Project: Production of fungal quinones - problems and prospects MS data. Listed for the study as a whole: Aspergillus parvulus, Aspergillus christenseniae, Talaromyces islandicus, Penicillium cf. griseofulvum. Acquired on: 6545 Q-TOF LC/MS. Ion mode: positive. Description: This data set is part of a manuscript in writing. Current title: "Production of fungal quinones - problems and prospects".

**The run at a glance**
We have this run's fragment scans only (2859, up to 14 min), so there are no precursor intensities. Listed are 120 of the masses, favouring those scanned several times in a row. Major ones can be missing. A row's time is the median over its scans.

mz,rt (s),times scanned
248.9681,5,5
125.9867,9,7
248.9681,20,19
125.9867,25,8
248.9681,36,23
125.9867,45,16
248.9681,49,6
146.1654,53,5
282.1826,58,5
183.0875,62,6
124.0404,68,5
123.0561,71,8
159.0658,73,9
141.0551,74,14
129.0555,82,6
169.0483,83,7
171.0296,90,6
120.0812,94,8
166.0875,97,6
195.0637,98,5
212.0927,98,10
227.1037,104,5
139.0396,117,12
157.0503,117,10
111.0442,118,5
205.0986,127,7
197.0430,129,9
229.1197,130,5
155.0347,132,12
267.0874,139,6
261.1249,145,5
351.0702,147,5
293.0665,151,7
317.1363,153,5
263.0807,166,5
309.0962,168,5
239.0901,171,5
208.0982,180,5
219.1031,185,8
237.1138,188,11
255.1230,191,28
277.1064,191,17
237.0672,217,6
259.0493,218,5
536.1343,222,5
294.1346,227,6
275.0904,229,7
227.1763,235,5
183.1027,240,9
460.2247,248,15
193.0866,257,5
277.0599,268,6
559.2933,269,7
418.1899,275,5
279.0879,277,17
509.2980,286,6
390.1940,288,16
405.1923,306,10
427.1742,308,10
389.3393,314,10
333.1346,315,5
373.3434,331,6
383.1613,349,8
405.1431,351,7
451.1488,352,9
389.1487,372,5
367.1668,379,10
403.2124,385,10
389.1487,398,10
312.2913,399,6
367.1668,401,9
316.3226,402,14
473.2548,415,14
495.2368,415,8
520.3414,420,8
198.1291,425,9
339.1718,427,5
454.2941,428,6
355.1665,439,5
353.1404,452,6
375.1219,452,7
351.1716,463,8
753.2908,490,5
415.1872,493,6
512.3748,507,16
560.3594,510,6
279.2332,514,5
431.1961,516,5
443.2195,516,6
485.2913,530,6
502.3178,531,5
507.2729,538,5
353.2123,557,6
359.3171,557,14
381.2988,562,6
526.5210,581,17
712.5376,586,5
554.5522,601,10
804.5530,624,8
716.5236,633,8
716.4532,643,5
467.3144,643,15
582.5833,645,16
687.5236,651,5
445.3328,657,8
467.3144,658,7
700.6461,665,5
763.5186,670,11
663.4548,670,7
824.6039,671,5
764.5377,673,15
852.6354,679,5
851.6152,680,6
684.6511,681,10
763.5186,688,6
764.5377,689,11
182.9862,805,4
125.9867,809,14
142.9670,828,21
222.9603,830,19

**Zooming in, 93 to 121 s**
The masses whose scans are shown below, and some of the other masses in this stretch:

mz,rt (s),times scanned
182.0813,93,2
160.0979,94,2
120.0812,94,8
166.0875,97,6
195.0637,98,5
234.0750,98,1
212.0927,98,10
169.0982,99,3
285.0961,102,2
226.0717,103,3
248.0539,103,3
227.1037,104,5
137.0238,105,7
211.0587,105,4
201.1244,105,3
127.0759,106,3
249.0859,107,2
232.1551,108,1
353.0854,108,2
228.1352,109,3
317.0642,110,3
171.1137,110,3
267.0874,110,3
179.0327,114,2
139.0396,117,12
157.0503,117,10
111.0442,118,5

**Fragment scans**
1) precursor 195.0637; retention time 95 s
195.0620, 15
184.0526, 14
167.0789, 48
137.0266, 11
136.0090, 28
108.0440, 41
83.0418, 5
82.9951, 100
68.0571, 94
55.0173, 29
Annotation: Best ion formula, uncertain: C8H12NaO4+. A better scan would help confirm this. Some main peaks are unassigned, so the spectrum may be mixed.

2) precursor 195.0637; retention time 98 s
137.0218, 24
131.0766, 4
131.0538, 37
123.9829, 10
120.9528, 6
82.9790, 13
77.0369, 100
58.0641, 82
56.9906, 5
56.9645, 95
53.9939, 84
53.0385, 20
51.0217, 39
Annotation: Best ion formula, uncertain: C8H12NaO4+. A better scan would help confirm this. Some main peaks are unassigned, so the spectrum may be mixed.

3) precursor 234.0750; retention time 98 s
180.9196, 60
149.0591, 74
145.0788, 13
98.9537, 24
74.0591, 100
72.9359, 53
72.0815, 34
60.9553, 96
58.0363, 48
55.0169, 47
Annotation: Best ion formula, uncertain: C10H13NNaO4+. Some main peaks are unassigned, so the spectrum may be mixed.

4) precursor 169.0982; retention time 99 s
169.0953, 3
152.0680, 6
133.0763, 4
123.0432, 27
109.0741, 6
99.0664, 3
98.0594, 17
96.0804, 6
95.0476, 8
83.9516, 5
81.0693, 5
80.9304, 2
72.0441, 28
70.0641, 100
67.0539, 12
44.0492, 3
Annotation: Tentatively Cyclo(-Ala-Pro), CC1N=C(O)C2CCCN2C1=O (C8H12N2O2, [M+H]+). Estimated probability 0.63. Class: Carboxylic acids and derivatives.
Annotated peaks:
169.0953 precursor
133.0763 C8H9N2+ (2 H2O lost)
123.0432 C7H7O2+ (CH6N2 lost)
98.0594 C5H8NO+ (C3H5NO lost)
96.0804 C6H10N+ (C2H3NO2 lost)
95.0476 C6H7O+ (C2H6N2O lost)
81.0693 C6H9+ (C2H4N2O2 lost)
72.0441 C3H6NO+ (C5H7NO lost)
70.0641 C4H8N+ (C4H5NO2 lost)
67.0539 C5H7+
Possible structures for C8H12N2O2 [M+H]+ (probability):
63% Cyclo(-Ala-Pro), CC1N=C(O)C2CCCN2C1=O
37% something else

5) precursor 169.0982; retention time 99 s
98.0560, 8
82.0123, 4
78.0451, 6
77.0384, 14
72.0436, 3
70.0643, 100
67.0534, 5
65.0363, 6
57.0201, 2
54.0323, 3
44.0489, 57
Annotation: Tentatively Cyclo(-Ala-Pro), CC1N=C(O)C2CCCN2C1=O (C8H12N2O2, [M+H]+). Estimated probability 0.64. Class: Carboxylic acids and derivatives.
Annotated peaks:
77.0384 C6H5+ (C2H8N2O2 lost)
70.0643 C4H8N+ (C4H5NO2 lost)
67.0534 C5H7+
44.0489 C2H6N+
Possible structures for C8H12N2O2 [M+H]+ (probability):
64% Cyclo(-Ala-Pro), CC1N=C(O)C2CCCN2C1=O
36% something else

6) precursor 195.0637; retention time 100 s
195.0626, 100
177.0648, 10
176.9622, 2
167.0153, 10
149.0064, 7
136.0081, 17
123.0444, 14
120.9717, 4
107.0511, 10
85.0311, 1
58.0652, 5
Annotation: Best ion formula, uncertain: C8H12NaO4+. A better scan would help confirm this.

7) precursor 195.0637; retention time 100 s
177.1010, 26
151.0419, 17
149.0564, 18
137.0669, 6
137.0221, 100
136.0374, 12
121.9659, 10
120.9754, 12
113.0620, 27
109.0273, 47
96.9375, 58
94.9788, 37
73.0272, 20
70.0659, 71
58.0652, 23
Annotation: Neutral losses: CH2O2 to 149.0564. Low-mass fragments fit 73.0272 C3H5O2+, 58.0652 C3H8N+.

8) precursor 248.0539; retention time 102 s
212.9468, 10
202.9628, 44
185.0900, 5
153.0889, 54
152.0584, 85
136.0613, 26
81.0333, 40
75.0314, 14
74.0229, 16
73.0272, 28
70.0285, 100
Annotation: The ion is C10H11NNaO5+. This ion alone may not settle the call.

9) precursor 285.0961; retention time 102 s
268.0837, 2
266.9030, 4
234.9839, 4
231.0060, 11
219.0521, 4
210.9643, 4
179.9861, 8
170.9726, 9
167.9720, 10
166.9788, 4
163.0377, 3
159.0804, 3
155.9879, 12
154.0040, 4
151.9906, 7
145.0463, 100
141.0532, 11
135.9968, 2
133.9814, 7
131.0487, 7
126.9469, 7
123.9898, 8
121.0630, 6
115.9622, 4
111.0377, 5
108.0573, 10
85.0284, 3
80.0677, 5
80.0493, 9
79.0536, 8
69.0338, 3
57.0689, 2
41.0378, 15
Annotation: Low-mass fragments fit 80.0493 C5H6N+, 79.0536 C6H7+, 41.0378 C3H5+.

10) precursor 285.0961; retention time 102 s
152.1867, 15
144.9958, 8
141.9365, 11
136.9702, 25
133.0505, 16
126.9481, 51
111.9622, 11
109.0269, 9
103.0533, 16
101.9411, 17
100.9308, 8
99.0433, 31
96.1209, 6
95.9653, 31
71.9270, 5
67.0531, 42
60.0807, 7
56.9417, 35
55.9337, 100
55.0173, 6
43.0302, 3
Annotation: Low-mass fragments fit 60.0807 C3H10N+, 55.0173 C3H3O+.

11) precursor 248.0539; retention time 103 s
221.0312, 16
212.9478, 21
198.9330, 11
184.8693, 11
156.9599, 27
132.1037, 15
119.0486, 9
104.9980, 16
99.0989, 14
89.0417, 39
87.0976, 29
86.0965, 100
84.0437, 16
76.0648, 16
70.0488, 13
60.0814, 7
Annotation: The ion is C10H11NNaO5+. This ion alone may not settle the call. Some main peaks are unassigned, so the spectrum may be mixed.

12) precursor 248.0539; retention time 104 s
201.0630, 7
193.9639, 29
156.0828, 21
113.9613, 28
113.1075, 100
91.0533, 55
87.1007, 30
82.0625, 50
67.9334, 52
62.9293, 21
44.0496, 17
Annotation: The ion is C10H11NNaO5+. This ion alone may not settle the call. Some main peaks are unassigned, so the spectrum may be mixed.

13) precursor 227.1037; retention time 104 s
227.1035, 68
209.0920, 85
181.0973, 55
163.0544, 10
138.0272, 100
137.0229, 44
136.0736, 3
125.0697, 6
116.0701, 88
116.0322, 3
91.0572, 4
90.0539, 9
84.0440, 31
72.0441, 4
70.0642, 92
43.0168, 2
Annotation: Ion C10H15N2O4+, likely [M+H]+ of C10H14N2O4; structure open. Estimated probability 0.94. Class: Carboxylic acids and derivatives.
Annotated peaks:
227.1035 precursor
209.0920 C10H13N2O3+ (H2O lost)
181.0973 C9H13N2O2+ (CH2O2 lost)
137.0229 C7H5O3+ (C3H10N2O lost)
125.0697 C6H9N2O+
116.0701 C5H10NO2+
90.0539 C3H8NO2+
84.0440 C4H6NO+
70.0642 C4H8N+

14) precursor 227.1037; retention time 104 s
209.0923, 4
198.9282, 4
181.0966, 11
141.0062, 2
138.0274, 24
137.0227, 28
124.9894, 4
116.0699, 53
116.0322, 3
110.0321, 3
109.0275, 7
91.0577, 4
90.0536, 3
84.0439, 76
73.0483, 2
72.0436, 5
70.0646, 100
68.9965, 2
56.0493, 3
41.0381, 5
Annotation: [M+H]+ of C10H14N2O4. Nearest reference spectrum PyroGlu-Pro, O=C1CCC(C(=O)N2CCCC2C(=O)O)N1; the fit is partial, so an isomer is as likely. (Organic acids and derivatives / Carboxylic acids and derivatives).
Annotated peaks:
209.0923 C10H13N2O3+ (H2O lost)
181.0966 C9H13N2O2+ (CH2O2 lost)
116.0699 C5H10NO2+
84.0439 C4H6NO+
70.0646 C4H8N+
56.0493 C3H6N+

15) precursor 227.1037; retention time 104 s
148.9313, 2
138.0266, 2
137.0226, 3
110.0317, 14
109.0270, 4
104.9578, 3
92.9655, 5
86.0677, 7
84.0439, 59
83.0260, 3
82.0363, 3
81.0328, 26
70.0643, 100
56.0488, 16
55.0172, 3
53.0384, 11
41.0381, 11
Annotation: Ion C10H15N2O4+, likely [M+H]+ of C10H14N2O4; structure open. Estimated probability 0.90. Class: Carboxylic acids and derivatives.
Annotated peaks:
84.0439 C4H6NO+
81.0328 C5H5O+
70.0643 C4H8N+
56.0488 C3H6N+
53.0384 C4H5+
41.0381 C3H5+
Possible structures for C10H14N2O4 [M+H]+ (probability):
42% Cyclo(Pro-Glu), O=C(O)CCC1NC(=O)C2CCCN2C1=O
58% something else

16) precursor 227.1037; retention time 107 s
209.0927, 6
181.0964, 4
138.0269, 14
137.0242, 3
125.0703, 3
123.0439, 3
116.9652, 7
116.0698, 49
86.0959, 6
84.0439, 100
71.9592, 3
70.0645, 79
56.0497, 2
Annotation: [M+H]+ of PyroGlu-Pro (C10H14N2O4); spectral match. O=C1CCC(C(=O)N2CCCC2C(=O)O)N1. Compound class: Organic acids and derivatives / Carboxylic acids and derivatives.
Annotated peaks:
209.0927 C10H13N2O3+ (H2O lost)
181.0964 C9H13N2O2+ (CH2O2 lost)
125.0703 C6H9N2O+
116.0698 C5H10NO2+
84.0439 C4H6NO+
70.0645 C4H8N+ pyrrolinium (proline/pyrrolidine immonium)
56.0497 C3H6N+

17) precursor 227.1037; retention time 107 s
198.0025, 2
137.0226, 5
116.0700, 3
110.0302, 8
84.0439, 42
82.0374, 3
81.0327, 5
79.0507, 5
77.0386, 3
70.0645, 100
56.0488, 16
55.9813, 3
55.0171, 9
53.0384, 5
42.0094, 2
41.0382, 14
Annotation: Ion C10H15N2O4+, likely [M+H]+ of C10H14N2O4; structure open. Estimated probability 0.91. Class: Carboxylic acids and derivatives.
Annotated peaks:
137.0226 C7H5O3+ (C3H10N2O lost)
84.0439 C4H6NO+
81.0327 C5H5O+
70.0645 C4H8N+
56.0488 C3H6N+
55.0171 C3H3O+
53.0384 C4H5+
41.0382 C3H5+
Possible structures for C10H14N2O4 [M+H]+ (probability):
42% Cyclo(Pro-Glu), O=C(O)CCC1NC(=O)C2CCCN2C1=O
58% something else

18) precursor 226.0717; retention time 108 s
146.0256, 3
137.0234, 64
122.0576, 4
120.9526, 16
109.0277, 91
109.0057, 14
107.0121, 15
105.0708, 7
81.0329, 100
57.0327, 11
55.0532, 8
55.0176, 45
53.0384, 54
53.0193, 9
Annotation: The ion is C10H12NO5+. Estimated probability 0.99.
Annotated peaks:
137.0234 C7H5O3+ (C3H7NO2 lost)
109.0277 C6H5O2+
81.0329 C5H5O+
57.0327 C3H5O+
55.0532 C4H7+
55.0176 C3H3O+
53.0384 C4H5+

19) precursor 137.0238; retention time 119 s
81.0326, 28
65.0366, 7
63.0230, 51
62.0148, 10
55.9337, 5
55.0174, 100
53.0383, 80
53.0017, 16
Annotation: The ion is C7H5O3+. Estimated probability 1.00.
Annotated peaks:
81.0326 C5H5O+ (C2O2 lost)
63.0230 C5H3+ (C2H2O3 lost)
55.0174 C3H3O+ (C4H2O2 lost)
53.0383 C4H5+ (C3O3 lost)
53.0017 C3HO+ (C4H4O2 lost)

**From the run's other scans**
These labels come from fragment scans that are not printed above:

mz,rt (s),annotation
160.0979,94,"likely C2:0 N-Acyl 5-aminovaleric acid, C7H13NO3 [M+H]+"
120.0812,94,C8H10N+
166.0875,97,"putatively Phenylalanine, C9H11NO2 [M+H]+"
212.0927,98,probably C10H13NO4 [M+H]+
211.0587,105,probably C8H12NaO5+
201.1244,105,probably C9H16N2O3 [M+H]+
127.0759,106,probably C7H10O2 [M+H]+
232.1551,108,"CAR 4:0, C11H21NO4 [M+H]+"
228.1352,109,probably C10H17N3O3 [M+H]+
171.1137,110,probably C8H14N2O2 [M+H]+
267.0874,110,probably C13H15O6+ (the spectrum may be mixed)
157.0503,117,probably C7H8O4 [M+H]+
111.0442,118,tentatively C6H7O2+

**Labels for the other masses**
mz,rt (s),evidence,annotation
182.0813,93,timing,probably [M+Na]+ of the molecule that gives 160.0979 (likely C2:0 N-Acyl 5-aminovaleric acid)
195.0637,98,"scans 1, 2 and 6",tentatively C8H12NaO4+ (the spectrum may be mixed)
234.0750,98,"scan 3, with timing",probably [M+Na]+ of the molecule that gives 212.0927 (C10H13NO4)
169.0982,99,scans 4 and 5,"tentatively Cyclo(-Ala-Pro), C8H12N2O2 [M+H]+"
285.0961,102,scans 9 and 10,unlabelled
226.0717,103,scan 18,C10H12NO5+
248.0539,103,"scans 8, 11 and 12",probably C10H11NNaO5+
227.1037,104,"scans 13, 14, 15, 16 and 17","putatively PyroGlu-Pro, C10H14N2O4 [M+H]+"
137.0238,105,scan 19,C7H5O3+
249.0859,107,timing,probably [M+Na]+ of the molecule that gives 227.1037 (putatively PyroGlu-Pro)
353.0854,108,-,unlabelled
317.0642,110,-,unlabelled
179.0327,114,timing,probably [M+Na]+ of the molecule that gives 157.0503 (C7H8O4)
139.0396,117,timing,probably [M+H-H2O]+ of the molecule that gives 157.0503 (C7H8O4)

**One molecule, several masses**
- At 94 s, 2 masses probably come from one molecule, likely C2:0 N-Acyl 5-aminovaleric acid (C7H13NO3): 160.0979 [M+H]+ and 182.0813 [M+Na]+.
- At 98 s, 2 masses probably come from one molecule, C10H13NO4: 212.0927 [M+H]+ and 234.0750 [M+Na]+.
- At 104 s, 2 masses probably come from one molecule, putatively PyroGlu-Pro (C10H14N2O4): 227.1037 [M+H]+ and 249.0859 [M+Na]+.
- At 117 s, 3 masses probably come from one molecule, C7H8O4: 157.0503 [M+H]+, 179.0327 [M+Na]+ and 139.0396 [M+H-H2O]+.